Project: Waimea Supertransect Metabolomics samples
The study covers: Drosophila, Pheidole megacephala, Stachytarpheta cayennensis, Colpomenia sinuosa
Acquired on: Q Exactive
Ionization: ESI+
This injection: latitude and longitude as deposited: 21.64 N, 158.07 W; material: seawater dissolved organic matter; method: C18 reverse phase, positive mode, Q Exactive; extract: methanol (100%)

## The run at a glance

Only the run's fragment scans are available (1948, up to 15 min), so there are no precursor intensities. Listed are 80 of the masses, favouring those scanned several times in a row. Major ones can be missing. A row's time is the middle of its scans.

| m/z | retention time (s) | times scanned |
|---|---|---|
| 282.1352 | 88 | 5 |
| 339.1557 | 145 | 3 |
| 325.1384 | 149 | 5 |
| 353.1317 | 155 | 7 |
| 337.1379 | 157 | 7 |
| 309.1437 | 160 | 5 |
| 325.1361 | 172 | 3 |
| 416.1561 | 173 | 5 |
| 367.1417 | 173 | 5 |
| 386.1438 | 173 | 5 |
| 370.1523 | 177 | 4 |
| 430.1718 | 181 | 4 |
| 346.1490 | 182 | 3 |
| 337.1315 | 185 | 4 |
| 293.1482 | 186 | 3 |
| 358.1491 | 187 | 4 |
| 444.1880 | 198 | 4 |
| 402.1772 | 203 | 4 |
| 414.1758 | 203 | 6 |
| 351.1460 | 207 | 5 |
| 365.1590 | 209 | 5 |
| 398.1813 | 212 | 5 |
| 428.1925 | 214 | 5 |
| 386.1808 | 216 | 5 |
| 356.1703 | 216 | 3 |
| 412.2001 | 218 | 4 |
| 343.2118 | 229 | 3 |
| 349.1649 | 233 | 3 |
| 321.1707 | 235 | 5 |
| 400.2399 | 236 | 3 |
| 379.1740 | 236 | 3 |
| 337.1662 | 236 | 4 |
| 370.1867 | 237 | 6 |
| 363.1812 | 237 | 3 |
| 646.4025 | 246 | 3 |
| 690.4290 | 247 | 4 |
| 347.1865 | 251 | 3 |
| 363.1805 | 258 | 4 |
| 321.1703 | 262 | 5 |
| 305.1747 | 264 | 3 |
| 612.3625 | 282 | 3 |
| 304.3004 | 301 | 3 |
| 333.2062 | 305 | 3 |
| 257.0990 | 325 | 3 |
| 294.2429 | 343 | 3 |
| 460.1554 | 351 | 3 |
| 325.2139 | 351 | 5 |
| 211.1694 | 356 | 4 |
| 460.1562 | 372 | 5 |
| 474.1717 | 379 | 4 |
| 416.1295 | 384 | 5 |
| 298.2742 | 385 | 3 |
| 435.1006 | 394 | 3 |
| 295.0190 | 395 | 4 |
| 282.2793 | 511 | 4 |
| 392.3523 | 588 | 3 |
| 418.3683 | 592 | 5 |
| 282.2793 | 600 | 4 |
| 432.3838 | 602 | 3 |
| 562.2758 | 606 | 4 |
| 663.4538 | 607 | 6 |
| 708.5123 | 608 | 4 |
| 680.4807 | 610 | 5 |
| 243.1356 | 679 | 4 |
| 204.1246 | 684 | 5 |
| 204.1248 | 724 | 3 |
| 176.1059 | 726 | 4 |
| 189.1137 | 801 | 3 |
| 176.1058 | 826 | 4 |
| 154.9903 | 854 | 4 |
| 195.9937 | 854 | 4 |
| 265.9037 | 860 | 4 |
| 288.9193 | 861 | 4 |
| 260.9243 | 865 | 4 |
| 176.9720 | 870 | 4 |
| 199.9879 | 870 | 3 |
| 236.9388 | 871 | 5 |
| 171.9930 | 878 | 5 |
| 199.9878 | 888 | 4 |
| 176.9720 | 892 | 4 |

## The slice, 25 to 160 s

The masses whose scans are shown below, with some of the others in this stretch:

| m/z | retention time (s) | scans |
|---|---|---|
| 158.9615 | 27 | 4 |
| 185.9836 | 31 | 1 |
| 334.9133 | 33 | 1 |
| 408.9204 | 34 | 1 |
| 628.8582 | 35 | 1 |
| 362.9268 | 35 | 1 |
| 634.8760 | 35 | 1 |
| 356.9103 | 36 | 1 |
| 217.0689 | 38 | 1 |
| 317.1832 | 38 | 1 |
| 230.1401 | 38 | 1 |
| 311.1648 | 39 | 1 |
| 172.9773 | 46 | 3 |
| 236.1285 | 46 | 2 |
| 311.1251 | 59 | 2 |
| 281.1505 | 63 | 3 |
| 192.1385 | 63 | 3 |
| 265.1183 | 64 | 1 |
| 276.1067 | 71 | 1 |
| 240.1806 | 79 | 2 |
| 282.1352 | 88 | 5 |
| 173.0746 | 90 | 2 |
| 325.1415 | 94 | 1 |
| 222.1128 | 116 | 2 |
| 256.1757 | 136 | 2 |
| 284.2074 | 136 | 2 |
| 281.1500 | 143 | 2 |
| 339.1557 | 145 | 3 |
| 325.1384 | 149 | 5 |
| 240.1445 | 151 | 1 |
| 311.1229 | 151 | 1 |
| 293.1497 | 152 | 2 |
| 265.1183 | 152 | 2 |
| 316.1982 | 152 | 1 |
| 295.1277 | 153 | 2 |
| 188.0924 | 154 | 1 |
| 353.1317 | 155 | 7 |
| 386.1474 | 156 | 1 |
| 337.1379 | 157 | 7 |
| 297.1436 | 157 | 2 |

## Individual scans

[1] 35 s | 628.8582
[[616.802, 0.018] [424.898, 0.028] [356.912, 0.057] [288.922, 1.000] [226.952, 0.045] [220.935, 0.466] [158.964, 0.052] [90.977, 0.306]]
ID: Reads as inorganic or metal-containing ion. Confidence 0.80.

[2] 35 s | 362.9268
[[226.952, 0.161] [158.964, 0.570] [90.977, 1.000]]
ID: Reads as salt cluster ion. Confidence 0.94.

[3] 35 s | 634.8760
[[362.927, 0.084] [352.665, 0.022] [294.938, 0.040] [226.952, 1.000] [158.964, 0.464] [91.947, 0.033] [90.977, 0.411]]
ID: Reads as salt cluster ion. Confidence 0.80.

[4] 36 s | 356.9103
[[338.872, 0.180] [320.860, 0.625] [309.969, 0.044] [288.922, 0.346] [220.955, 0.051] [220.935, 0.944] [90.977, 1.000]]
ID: Reads as inorganic or metal-containing ion. Confidence 0.80.

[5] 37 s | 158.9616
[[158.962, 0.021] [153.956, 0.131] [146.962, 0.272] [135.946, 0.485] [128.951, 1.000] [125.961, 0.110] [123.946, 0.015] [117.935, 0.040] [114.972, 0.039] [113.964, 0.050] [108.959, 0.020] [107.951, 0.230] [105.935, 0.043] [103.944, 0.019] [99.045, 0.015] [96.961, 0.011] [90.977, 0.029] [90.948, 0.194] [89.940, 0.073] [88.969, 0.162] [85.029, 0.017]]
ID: Reads as salt cluster ion. Confidence 0.80.

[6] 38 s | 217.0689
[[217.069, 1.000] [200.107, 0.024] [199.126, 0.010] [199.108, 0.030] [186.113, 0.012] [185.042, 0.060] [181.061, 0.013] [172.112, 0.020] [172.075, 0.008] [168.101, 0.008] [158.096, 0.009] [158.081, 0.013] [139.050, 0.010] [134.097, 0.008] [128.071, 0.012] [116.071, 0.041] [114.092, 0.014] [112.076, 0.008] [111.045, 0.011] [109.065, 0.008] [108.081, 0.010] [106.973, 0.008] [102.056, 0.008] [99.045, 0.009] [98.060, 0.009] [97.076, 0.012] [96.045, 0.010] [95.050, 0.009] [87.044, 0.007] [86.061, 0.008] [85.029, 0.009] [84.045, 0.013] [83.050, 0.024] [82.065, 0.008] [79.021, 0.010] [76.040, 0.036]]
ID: The ion is C7H14NaO6+. A better scan would help confirm this.

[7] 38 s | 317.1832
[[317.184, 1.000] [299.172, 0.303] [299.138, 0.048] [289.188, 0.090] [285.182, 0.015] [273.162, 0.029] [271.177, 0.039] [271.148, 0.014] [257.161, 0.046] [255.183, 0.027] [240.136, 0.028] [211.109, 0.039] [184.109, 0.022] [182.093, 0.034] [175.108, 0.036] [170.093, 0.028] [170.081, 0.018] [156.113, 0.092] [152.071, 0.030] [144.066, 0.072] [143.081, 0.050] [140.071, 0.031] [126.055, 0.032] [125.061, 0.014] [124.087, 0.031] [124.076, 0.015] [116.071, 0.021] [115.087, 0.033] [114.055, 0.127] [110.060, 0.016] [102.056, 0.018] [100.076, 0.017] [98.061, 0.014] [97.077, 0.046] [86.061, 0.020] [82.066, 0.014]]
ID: Ion formula probably C13H25N4O5+. A better scan would help confirm this. Confidence 0.66.
Fragment ions:
- 82.066 C5H8N+
- 86.061 C4H8NO+
- 97.077 C5H9N2+
- 98.061 C5H8NO+
- 100.076 C5H10NO+
- 102.056 C4H8NO2+
- 110.060 C6H8NO+
- 114.055 C5H8NO2+
- 115.087 C5H11N2O+
- 116.071 C5H10NO2+
- 124.076 C7H10NO+
- 124.087 C6H10N3+
- 125.061 C7H9O2+
- 126.055 C6H8NO2+
- 140.071 C7H10NO2+
- 143.081 C6H11N2O2+
- 144.066 C6H10NO3+
- 152.071 C8H10NO2+
- 156.113 C7H14N3O+
- 170.093 C7H12N3O2+
- 175.108 C7H15N2O3+
- 182.093 C8H12N3O2+
- 184.109 C8H14N3O2+
- 211.109 C10H15N2O3+
- 240.136 C11H18N3O3+ (loss of C2H7NO2)
- 255.183 C12H23N4O2+ (loss of CH2O3)
- 271.177 C12H23N4O3+ (loss of CH2O2)
- 289.188 C12H25N4O4+ (loss of CO)
- 299.172 C13H23N4O4+ (loss of H2O)
- 317.184 C13H25N4O5+ precursor
Candidates for C13H24N4O5 [M+H]+, with the chance of each:
- 10% Leu-Gly-Gln, CC(C)CC(N)C(=O)NCC(=O)NC(CCC(N)=O)C(=O)O
- 8% Gly-Leu-Gln, CC(C)CC(NC(=O)CN)C(=O)NC(CCC(N)=O)C(=O)O
- 5% Gly-Ile-Gln, CCC(C)C(NC(=O)CN)C(=O)NC(CCC(N)=O)C(=O)O
- 3% Ile-Gly-Gln, CCC(C)C(N)C(=O)NCC(=O)NC(CCC(N)=O)C(=O)O
- 3% Val-Ala-Gln, CC(NC(=O)C(N)C(C)C)C(=O)NC(CCC(N)=O)C(=O)O
- 71% other

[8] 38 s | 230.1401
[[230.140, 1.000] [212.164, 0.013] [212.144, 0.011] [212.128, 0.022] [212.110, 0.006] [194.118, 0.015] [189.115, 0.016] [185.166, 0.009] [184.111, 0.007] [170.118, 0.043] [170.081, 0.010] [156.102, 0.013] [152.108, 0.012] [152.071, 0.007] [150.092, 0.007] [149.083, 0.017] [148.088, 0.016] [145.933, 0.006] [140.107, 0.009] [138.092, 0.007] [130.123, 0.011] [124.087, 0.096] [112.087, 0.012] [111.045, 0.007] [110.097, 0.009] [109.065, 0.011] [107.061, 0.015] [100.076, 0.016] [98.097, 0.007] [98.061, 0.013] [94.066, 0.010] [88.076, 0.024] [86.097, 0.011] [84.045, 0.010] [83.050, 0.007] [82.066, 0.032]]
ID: The ion is C12H16N5+. Confidence 0.98. Class: Diazines. A better scan would help confirm this.
Fragment ions:
- 82.066 C5H8N+
- 86.097 C5H12N+
- 94.066 C6H8N+
- 98.097 C6H12N+
- 107.061 C6H7N2+
- 110.097 C7H12N+
- 112.087 C5H10N3+
- 124.087 C6H10N3+
- 148.088 C8H10N3+ (loss of C4H6N2)
- 149.083 C7H9N4+ (loss of C5H7N)
- 189.115 C10H13N4+ (loss of C2H3N)
- 230.140 C12H16N5+ precursor

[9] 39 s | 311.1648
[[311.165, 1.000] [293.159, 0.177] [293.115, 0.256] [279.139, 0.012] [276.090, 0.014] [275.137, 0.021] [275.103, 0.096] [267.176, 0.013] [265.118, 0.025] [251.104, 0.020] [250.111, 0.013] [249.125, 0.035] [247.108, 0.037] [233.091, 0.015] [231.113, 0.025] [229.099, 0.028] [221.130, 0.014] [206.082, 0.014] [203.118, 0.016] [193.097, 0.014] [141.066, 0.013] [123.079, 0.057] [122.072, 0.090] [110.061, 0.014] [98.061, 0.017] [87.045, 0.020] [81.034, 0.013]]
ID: Ion formula probably C20H23O3+. The call may need more than this one scan.

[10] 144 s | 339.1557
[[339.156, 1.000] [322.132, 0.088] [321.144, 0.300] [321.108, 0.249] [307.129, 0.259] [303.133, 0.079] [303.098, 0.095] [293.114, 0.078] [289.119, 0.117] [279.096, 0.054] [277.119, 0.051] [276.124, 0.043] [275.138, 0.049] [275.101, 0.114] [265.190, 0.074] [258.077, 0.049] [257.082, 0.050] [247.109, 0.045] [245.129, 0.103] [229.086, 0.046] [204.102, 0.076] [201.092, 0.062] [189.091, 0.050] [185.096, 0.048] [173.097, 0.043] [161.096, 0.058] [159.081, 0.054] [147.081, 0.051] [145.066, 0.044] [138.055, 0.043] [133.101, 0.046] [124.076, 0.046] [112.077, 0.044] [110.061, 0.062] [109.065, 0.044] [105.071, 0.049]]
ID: The ion is C16H23N2O6+. Confidence 0.94.
Fragment ions:
- 105.071 C8H9+
- 109.065 C7H9O+
- 110.061 C6H8NO+
- 112.077 C6H10NO+
- 124.076 C7H10NO+
- 133.101 C10H13+
- 138.055 C7H8NO2+
- 145.066 C10H9O+
- 147.081 C10H11O+
- 159.081 C11H11O+
- 161.096 C11H13O+
- 173.097 C12H13O+
- 189.091 C12H13O2+
- 201.092 C13H13O2+
- 204.102 C12H14NO2+
- 229.086 C14H13O3+
- 245.129 C14H17N2O2+ (loss of C2H6O4)
- 247.109 C13H15N2O3+ (loss of C3H8O3)
- 257.082 C15H13O4+
- 258.077 C14H12NO4+
- 276.124 C15H18NO4+ (loss of CH5NO2)
- 277.119 C14H17N2O4+ (loss of C2H6O2)
- 289.119 C15H17N2O4+
- 293.114 C14H17N2O5+ (loss of C2H6O)
- 307.129 C15H19N2O5+ (loss of CH4O)
- 339.156 C16H23N2O6+ precursor
Candidates for C16H22N2O6 [M+H]+, with the chance of each:
- 13% Pyriferine b, C=C1CCC(OC)C(=O)C1=C(O)C1(C)NC(=O)CCC(N)C(=O)O1
- 87% other

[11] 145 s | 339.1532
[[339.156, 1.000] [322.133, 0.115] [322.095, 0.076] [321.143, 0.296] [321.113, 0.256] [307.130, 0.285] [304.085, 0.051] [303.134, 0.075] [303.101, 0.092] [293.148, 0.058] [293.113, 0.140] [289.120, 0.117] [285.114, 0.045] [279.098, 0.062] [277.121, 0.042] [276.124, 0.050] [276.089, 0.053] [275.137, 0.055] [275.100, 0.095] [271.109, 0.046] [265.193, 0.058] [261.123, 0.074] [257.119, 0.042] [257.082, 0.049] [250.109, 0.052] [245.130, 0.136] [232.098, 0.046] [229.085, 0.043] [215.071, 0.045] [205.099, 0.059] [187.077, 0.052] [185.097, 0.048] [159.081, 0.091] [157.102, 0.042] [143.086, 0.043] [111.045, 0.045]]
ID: The ion is C16H23N2O6+.

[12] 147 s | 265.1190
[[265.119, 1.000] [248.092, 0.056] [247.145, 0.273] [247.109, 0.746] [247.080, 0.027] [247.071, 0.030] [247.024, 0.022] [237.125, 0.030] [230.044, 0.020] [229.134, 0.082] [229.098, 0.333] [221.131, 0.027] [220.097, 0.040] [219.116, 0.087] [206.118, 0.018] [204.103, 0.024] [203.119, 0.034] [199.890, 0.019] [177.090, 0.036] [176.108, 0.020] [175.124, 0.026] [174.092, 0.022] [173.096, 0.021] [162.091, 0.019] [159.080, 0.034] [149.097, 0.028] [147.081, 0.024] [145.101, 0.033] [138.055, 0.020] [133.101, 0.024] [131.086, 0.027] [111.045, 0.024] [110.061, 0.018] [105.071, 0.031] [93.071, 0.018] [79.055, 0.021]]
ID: Ion formula probably C13H17N2O4+. Confidence 0.75.
Fragment ions:
- 105.071 C8H9+
- 145.101 C11H13+
- 159.080 C11H11O+
- 203.119 C12H15N2O+ (loss of CH2O3)
- 229.098 C13H13N2O2+ (loss of 2 H2O)
- 237.125 C12H17N2O3+ (loss of CO)
- 247.109 C13H15N2O3+ (loss of H2O)
- 248.092 C13H14NO4+ (loss of NH3)
- 265.119 C13H17N2O4+ precursor

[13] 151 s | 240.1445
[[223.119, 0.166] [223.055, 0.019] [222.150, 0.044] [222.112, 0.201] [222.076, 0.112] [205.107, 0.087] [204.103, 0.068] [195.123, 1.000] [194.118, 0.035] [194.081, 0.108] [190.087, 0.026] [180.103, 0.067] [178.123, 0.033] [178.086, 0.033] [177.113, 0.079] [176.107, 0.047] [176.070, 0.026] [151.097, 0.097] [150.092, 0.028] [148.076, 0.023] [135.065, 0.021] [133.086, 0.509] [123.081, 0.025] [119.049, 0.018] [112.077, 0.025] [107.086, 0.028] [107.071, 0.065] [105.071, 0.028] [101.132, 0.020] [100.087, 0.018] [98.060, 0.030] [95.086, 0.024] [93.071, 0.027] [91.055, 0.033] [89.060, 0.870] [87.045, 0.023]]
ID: [M+NH4]+ of C9H18O6; best candidate, uncertain: 2-[2-[2-(2-hydroxyethoxy)ethoxy]ethoxy]ethyl formate, O=COCCOCCOCCOCCO. Confidence 0.58. Class: Carboxylic acids and derivatives. A better scan would help confirm this.
Fragment ions:
- 89.060 C4H9O2+
- 107.071 C4H11O3+
- 133.086 C6H13O3+
- 151.097 C6H15O4+ (loss of C3H7NO2)
- 177.113 C8H17O4+ (loss of CH5NO2)
- 195.123 C8H19O5+ (loss of CH3NO)
- 205.107 C9H17O5+ (loss of H2O + NH3)
- 223.119 C9H19O6+ (loss of NH3)
Candidates for C9H18O6 [M+NH4]+, with the chance of each:
- 58% 2-[2-[2-(2-hydroxyethoxy)ethoxy]ethoxy]ethyl formate, O=COCCOCCOCCOCCO
- 42% other

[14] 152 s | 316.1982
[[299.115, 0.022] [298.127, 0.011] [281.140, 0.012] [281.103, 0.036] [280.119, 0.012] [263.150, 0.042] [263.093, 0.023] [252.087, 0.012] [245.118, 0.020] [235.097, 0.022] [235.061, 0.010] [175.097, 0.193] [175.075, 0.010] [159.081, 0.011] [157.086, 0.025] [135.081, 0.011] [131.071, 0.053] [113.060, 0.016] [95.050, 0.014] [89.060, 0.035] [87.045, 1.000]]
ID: By mass alone: 87.045 C4H7O2+.

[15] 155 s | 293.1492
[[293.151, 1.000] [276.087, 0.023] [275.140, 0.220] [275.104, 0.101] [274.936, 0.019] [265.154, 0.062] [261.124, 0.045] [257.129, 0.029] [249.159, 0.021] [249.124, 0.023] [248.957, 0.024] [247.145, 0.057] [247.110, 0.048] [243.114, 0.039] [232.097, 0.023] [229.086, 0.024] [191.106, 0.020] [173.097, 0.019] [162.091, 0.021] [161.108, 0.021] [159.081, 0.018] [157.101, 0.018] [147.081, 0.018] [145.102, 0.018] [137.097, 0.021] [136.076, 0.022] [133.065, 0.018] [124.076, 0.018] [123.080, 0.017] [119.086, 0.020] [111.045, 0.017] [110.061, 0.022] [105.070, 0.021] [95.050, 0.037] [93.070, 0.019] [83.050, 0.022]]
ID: Ion formula probably C15H21N2O4+. Confidence 0.59.
Fragment ions:
- 83.050 C5H7O+
- 93.070 C7H9+
- 95.050 C6H7O+
- 105.070 C8H9+
- 110.061 C6H8NO+
- 111.045 C6H7O2+
- 119.086 C9H11+
- 123.080 C8H11O+
- 124.076 C7H10NO+
- 133.065 C9H9O+
- 136.076 C8H10NO+
- 137.097 C9H13O+
- 145.102 C11H13+
- 147.081 C10H11O+
- 157.101 C12H13+
- 159.081 C11H11O+
- 161.108 C10H13N2+
- 173.097 C12H13O+
- 229.086 C14H13O3+
- 232.097 C13H14NO3+ (loss of C2H7NO)
- 243.114 C14H15N2O2+
- 247.110 C13H15N2O3+ (loss of C2H6O)
- 247.145 C14H19N2O2+ (loss of CH2O2)
- 249.124 C13H17N2O3+ (loss of C2H4O)
- 257.129 C15H17N2O2+ (loss of 2 H2O)
- 261.124 C14H17N2O3+ (loss of CH4O)
- 275.140 C15H19N2O3+ (loss of H2O)
- 293.151 C15H21N2O4+ precursor

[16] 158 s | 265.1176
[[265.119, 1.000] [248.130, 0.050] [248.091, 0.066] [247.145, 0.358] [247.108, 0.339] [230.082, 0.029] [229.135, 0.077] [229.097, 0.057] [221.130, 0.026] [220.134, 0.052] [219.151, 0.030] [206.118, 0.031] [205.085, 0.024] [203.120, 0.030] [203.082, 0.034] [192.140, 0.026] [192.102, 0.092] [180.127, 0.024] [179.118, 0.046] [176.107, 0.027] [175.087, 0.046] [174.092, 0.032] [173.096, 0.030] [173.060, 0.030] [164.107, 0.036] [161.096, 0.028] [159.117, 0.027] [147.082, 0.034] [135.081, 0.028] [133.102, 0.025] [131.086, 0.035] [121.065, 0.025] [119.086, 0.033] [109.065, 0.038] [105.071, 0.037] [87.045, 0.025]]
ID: Ion formula probably C13H17N2O4+. A better scan would help confirm this.

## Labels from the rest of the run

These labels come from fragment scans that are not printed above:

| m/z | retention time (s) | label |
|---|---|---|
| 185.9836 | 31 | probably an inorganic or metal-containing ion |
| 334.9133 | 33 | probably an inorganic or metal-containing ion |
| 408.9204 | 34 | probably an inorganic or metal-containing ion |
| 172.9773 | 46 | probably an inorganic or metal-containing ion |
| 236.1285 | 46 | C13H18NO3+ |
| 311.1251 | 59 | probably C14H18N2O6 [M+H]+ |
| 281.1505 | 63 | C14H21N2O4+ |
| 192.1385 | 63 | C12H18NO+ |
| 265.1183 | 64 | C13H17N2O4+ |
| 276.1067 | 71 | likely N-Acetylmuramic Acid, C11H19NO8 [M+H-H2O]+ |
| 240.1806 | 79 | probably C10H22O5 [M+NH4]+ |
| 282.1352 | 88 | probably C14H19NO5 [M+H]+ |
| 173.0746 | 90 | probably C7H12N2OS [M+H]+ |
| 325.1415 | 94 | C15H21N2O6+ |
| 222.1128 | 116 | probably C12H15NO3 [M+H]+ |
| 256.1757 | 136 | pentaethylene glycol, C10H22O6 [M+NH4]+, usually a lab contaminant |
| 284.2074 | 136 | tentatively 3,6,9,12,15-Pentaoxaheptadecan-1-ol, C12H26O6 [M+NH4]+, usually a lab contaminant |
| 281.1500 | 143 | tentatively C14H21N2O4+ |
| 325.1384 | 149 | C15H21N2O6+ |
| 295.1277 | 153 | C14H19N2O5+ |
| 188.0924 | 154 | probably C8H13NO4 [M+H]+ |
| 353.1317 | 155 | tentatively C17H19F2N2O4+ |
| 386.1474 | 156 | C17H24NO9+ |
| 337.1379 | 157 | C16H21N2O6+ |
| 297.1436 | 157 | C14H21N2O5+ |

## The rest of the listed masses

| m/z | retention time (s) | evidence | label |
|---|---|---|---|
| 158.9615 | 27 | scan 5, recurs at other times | probably a salt cluster ion (perhaps background, or a peak's tail) |
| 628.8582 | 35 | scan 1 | probably an inorganic or metal-containing ion |
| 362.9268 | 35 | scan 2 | probably a salt cluster ion |
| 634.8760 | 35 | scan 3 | probably a salt cluster ion |
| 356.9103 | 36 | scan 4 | probably an inorganic or metal-containing ion |
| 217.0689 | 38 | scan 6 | probably C7H14NaO6+ |
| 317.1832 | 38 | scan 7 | tentatively C13H25N4O5+ |
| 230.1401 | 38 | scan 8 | probably C12H16N5+ |
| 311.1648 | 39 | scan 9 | tentatively C20H23O3+ |
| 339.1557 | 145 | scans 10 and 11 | C16H23N2O6+ |
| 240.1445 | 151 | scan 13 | tentatively 2-[2-[2-(2-hydroxyethoxy)ethoxy]ethoxy]ethyl formate, C9H18O6 [M+NH4]+, usually a lab contaminant |
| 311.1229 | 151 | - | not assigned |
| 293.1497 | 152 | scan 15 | tentatively C15H21N2O4+ |
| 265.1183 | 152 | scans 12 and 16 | tentatively C13H17N2O4+ |
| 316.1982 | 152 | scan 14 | not assigned |